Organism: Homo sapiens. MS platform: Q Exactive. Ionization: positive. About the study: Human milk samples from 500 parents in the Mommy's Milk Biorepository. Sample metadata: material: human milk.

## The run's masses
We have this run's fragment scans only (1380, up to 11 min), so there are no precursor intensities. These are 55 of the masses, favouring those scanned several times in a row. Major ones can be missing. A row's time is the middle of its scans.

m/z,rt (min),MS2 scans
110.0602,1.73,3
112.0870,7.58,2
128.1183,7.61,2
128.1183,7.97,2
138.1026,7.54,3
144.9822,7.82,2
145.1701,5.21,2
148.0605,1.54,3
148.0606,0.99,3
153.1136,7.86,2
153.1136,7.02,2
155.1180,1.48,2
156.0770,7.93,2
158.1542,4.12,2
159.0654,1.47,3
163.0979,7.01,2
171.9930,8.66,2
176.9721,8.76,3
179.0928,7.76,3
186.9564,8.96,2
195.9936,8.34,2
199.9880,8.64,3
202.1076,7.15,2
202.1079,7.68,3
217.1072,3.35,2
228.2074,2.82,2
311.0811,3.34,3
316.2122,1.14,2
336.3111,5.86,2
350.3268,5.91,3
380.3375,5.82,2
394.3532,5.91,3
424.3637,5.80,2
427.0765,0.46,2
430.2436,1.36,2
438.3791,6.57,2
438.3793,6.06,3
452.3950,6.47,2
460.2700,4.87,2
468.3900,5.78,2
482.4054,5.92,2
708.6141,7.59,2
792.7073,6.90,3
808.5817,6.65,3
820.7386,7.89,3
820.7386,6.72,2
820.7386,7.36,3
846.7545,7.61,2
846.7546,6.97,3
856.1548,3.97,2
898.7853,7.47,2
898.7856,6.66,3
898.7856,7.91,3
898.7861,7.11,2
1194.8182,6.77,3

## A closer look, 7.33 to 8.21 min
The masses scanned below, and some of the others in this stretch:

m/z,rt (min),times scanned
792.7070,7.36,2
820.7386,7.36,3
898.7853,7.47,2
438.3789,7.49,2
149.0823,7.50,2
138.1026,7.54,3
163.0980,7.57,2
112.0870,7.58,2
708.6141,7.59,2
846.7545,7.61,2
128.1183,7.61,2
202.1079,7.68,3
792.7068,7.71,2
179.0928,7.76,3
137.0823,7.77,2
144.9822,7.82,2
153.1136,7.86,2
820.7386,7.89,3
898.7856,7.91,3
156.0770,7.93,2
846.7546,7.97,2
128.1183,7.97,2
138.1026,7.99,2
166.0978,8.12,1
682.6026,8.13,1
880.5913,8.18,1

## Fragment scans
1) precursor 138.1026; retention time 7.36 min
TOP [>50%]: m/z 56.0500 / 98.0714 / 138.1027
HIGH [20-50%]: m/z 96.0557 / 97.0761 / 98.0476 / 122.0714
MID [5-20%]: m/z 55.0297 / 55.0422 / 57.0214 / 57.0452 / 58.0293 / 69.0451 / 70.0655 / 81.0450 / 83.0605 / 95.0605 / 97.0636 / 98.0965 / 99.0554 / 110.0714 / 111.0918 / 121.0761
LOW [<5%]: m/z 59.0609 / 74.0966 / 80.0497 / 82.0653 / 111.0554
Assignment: The ion is C7H12N3+.
Fragment ions:
138.1027 = C7H12N3+ (precursor)
122.0714 = C6H8N3+ (CH4 lost)
121.0761 = C7H9N2+ (NH3 lost)
111.0918 = C6H11N2+ (HCN lost)
110.0714 = C5H8N3+ (C2H4 lost)
98.0965 = C6H12N+ (CN2 lost)
98.0714 = C4H8N3+ (C3H4 lost)
97.0761 = C5H9N2+ (C2H3N lost)
96.0557 = C4H6N3+ (C3H6 lost)
95.0605 = C5H7N2+ (C2H5N lost)
83.0605 = C4H7N2+ (C3H5N lost)
82.0653 = C5H8N+ (C2H4N2 lost)
81.0450 = C4H5N2+ (C3H7N lost)
80.0497 = C5H6N+ (C2H6N2 lost)
70.0655 = C4H8N+ (C3H4N2 lost)
69.0451 = C3H5N2+ (C4H7N lost)
59.0609 = C2H7N2+ (C5H5N lost)
57.0452 = C2H5N2+ (C5H7N lost)
56.0500 = C3H6N+ (C4H6N2 lost)
55.0297 = C2H3N2+ (C5H9N lost)

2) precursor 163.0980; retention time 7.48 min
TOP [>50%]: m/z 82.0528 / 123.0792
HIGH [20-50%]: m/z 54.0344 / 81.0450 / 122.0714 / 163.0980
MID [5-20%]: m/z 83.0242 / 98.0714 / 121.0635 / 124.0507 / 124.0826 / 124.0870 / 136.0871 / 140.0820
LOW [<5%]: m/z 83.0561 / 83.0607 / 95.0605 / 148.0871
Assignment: The ion is C8H11N4+.
Fragment ions:
163.0980 = C8H11N4+ (precursor)
136.0871 = C7H10N3+ (HCN lost)
124.0870 = C6H10N3+ (C2HN lost)
123.0792 = C6H9N3+•
122.0714 = C6H8N3+ (C2H3N lost)
98.0714 = C4H8N3+ (C4H3N lost)
83.0607 = C4H7N2+ (C4H4N2 lost)
81.0450 = C4H5N2+ (C4H6N2 lost)
54.0344 = C3H4N+

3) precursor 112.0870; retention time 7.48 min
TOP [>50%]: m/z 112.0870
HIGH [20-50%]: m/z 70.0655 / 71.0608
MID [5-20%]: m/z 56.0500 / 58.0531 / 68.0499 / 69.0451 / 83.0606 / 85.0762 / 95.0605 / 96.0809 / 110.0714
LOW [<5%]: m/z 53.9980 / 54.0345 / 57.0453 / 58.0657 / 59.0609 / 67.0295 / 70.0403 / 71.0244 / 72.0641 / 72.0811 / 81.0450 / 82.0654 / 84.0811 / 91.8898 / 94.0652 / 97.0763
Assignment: The ion is C5H10N3+.
Fragment ions:
112.0870 = C5H10N3+ (precursor)
95.0605 = C5H7N2+ (NH3 lost)
85.0762 = C4H9N2+ (HCN lost)
83.0606 = C4H7N2+ (CH3N lost)
81.0450 = C4H5N2+ (CH5N lost)
72.0811 = C4H10N+ (CN2 lost)
71.0608 = C3H7N2+ (C2H3N lost)
70.0655 = C4H8N+ (CH2N2 lost)
69.0451 = C3H5N2+ (C2H5N lost)
68.0499 = C4H6N+ (CH4N2 lost)
67.0295 = C3H3N2+ (C2H7N lost)
59.0609 = C2H7N2+ (C3H3N lost)
57.0453 = C2H5N2+ (C3H5N lost)
56.0500 = C3H6N+ (C2H4N2 lost)
54.0345 = C3H4N+ (C2H6N2 lost)

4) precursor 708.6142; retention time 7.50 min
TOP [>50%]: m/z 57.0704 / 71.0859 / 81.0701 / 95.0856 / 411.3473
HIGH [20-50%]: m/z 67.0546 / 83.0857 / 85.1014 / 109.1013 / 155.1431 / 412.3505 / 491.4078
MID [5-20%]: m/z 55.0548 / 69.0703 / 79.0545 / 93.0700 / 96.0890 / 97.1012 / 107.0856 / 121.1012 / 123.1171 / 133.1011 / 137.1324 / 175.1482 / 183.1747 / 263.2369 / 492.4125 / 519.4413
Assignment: Level 3: TG 40:2 | C43H78O6 | [M+NH4]+.
Fragment ions:
519.4413 = C33H59O4+
411.3473 = C25H47O4+
263.2369 = C18H31O+
183.1747 = C12H23O+
175.1482 = C13H19+
155.1431 = C10H19O+
137.1324 = C10H17+
133.1011 = C10H13+
123.1171 = C9H15+
121.1012 = C9H13+
109.1013 = C8H13+
107.0856 = C8H11+
97.1012 = C7H13+
95.0856 = C7H11+
93.0700 = C7H9+
85.1014 = C6H13+
83.0857 = C6H11+
81.0701 = C6H9+
79.0545 = C6H7+
71.0859 = C5H11+
69.0703 = C5H9+
67.0546 = C5H7+
57.0704 = C4H9+
55.0548 = C4H7+

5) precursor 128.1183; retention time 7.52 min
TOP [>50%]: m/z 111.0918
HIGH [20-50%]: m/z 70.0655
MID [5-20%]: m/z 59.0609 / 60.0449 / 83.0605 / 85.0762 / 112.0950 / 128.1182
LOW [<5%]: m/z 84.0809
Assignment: The ion is C6H14N3+.
Fragment ions:
128.1182 = C6H14N3+ (precursor)
111.0918 = C6H11N2+ (NH3 lost)
85.0762 = C4H9N2+ (C2H5N lost)
83.0605 = C4H7N2+ (C2H7N lost)
70.0655 = C4H8N+ (C2H6N2 lost)
59.0609 = C2H7N2+ (C4H7N lost)
Ranked candidates for C6H13N3 [M+H]+:
0.10 2-(2-methyl-4,5-dihydroimidazol-1-yl)ethanamine, CC1=NCCN1CCN
0.90 not listed

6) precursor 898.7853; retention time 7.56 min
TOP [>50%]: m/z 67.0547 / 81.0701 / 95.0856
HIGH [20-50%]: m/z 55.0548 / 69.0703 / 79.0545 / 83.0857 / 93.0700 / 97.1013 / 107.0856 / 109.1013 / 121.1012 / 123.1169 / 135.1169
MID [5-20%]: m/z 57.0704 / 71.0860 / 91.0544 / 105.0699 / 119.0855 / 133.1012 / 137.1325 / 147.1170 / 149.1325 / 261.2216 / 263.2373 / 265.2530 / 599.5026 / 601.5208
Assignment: Likely formula C57H100O6 ([M+NH4]+, ion C57H104NO6+). Likely class: Glycerolipids.
Fragment ions:
601.5208 = C39H69O4+
599.5026 = C39H67O4+
265.2530 = C18H33O+
263.2373 = C18H31O+
261.2216 = C18H29O+
149.1325 = C11H17+
147.1170 = C11H15+
137.1325 = C10H17+
135.1169 = C10H15+
133.1012 = C10H13+
123.1169 = C9H15+
121.1012 = C9H13+
119.0855 = C9H11+
109.1013 = C8H13+
107.0856 = C8H11+
105.0699 = C8H9+
97.1013 = C7H13+
95.0856 = C7H11+
93.0700 = C7H9+
91.0544 = C7H7+
83.0857 = C6H11+
81.0701 = C6H9+
79.0545 = C6H7+
71.0860 = C5H11+
69.0703 = C5H9+
67.0547 = C5H7+
57.0704 = C4H9+
55.0548 = C4H7+

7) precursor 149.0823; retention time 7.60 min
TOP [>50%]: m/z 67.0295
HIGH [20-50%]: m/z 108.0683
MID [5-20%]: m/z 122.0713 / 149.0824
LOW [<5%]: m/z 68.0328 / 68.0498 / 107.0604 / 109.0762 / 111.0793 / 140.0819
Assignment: The ion is C7H9N4+.
Fragment ions:
149.0824 = C7H9N4+ (precursor)
122.0713 = C6H8N3+ (HCN lost)
108.0683 = C6H8N2+•
68.0498 = C4H6N+ (C3H3N3 lost)
67.0295 = C3H3N2+ (C4H6N2 lost)

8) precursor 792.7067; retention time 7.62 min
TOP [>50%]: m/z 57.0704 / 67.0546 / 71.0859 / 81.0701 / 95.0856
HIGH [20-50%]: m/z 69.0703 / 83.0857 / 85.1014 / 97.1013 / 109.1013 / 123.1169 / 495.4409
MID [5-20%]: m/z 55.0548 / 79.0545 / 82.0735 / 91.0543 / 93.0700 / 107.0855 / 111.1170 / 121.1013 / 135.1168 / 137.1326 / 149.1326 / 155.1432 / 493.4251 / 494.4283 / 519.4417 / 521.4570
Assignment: Tentative composition C49H94NO6+.
Fragment ions:
521.4570 = C33H61O4+
519.4417 = C33H59O4+
495.4409 = C31H59O4+
493.4251 = C31H57O4+
155.1432 = C10H19O+
149.1326 = C11H17+
137.1326 = C10H17+
135.1168 = C10H15+
123.1169 = C9H15+
121.1013 = C9H13+
111.1170 = C8H15+
109.1013 = C8H13+
107.0855 = C8H11+
97.1013 = C7H13+
95.0856 = C7H11+
93.0700 = C7H9+
91.0543 = C7H7+
85.1014 = C6H13+
83.0857 = C6H11+
81.0701 = C6H9+
79.0545 = C6H7+
71.0859 = C5H11+
69.0703 = C5H9+
67.0546 = C5H7+
57.0704 = C4H9+
55.0548 = C4H7+

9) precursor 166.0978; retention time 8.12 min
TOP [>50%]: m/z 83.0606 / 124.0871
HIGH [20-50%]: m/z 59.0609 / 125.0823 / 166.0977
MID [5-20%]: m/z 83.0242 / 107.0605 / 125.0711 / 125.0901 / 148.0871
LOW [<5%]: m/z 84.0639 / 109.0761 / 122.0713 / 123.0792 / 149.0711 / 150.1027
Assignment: Likely formula C8H11N3O ([M+H]+, ion C8H12N3O+).
Fragment ions:
166.0977 = C8H12N3O+ (precursor)
149.0711 = C8H9N2O+ (NH3 lost)
148.0871 = C8H10N3+ (H2O lost)
125.0711 = C6H9N2O+ (C2H3N lost)
124.0871 = C6H10N3+ (C2H2O lost)
122.0713 = C6H8N3+ (C2H4O lost)
109.0761 = C6H9N2+ (C2H3NO lost)
107.0605 = C6H7N2+ (C2H5NO lost)
83.0606 = C4H7N2+ (C4H5NO lost)
83.0242 = C3H3N2O+ (C5H9N lost)
59.0609 = C2H7N2+
Ranked candidates for C8H11N3O [M+H]+:
0.09 N-(2,5-dimethylpyrimidin-4-yl)acetamide, CC(=O)Nc1nc(C)ncc1C (in silico)
0.04 CC(=O)Nc1cnc(C)nc1C (in silico)
0.04 CC(=O)Nc1nc(C)cnc1C (in silico)
0.83 not listed

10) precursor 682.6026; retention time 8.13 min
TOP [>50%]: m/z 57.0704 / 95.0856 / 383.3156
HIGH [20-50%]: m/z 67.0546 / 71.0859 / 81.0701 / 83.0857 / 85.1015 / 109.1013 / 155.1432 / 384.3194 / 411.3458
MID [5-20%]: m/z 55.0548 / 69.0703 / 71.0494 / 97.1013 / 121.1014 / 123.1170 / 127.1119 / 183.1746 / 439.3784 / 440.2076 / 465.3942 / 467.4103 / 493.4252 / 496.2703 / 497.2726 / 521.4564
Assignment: Low-mass fragments fit 155.1432 C10H19O+, 127.1119 C8H15O+, 123.1170 C9H15+, 121.1014 C9H13+, 109.1013 C8H13+, 97.1013 C7H13+, 95.0856 C7H11+, 85.1015 C6H13+, 83.0857 C6H11+, 81.0701 C6H9+, 71.0859 C5H11+, 71.0494 C4H7O+, 69.0703 C5H9+, 67.0546 C5H7+, 55.0548 C4H7+.

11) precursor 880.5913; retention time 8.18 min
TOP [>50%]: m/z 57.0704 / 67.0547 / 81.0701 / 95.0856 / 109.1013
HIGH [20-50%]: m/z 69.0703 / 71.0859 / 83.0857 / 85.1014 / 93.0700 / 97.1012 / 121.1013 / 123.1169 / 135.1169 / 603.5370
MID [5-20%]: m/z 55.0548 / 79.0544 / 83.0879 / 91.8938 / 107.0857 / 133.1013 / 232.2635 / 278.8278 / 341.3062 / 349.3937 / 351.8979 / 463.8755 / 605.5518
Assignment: Lipid: PI 36:2 (C45H83O13P, [M+NH4]+).
Fragment ions:
605.5518 = C39H73O4+
603.5370 = C39H71O4+
341.3062 = C21H41O3+
135.1169 = C10H15+
133.1013 = C10H13+
123.1169 = C9H15+
121.1013 = C9H13+
109.1013 = C8H13+
107.0857 = C8H11+
97.1012 = C7H13+
95.0856 = C7H11+
93.0700 = C7H9+
85.1014 = C6H13+
83.0857 = C6H11+
81.0701 = C6H9+
79.0544 = C6H7+
71.0859 = C5H11+
69.0703 = C5H9+
67.0547 = C5H7+
57.0704 = C4H9+
55.0548 = C4H7+

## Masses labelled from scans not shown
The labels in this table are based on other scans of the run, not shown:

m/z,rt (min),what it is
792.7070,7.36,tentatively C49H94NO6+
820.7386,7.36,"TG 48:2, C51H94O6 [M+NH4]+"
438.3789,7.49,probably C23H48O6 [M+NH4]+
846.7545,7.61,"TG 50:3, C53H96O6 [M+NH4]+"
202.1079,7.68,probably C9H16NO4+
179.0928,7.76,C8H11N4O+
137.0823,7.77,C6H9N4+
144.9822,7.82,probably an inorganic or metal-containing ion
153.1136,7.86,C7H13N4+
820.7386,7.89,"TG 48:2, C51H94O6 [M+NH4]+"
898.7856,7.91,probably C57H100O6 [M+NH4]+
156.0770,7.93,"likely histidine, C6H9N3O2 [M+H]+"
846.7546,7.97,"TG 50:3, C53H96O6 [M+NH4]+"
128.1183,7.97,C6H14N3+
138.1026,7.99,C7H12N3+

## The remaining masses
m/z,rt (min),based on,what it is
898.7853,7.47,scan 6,probably C57H100O6 [M+NH4]+
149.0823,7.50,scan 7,C7H9N4+
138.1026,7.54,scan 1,C7H12N3+
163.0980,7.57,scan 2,C8H11N4+
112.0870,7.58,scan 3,C5H10N3+
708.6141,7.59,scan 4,"TG 40:2, C43H78O6 [M+NH4]+"
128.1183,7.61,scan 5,C6H14N3+
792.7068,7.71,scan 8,tentatively C49H94NO6+
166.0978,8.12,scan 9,probably C8H11N3O [M+H]+
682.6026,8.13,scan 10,no label
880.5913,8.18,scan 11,"PI 36:2, C45H83O13P [M+NH4]+"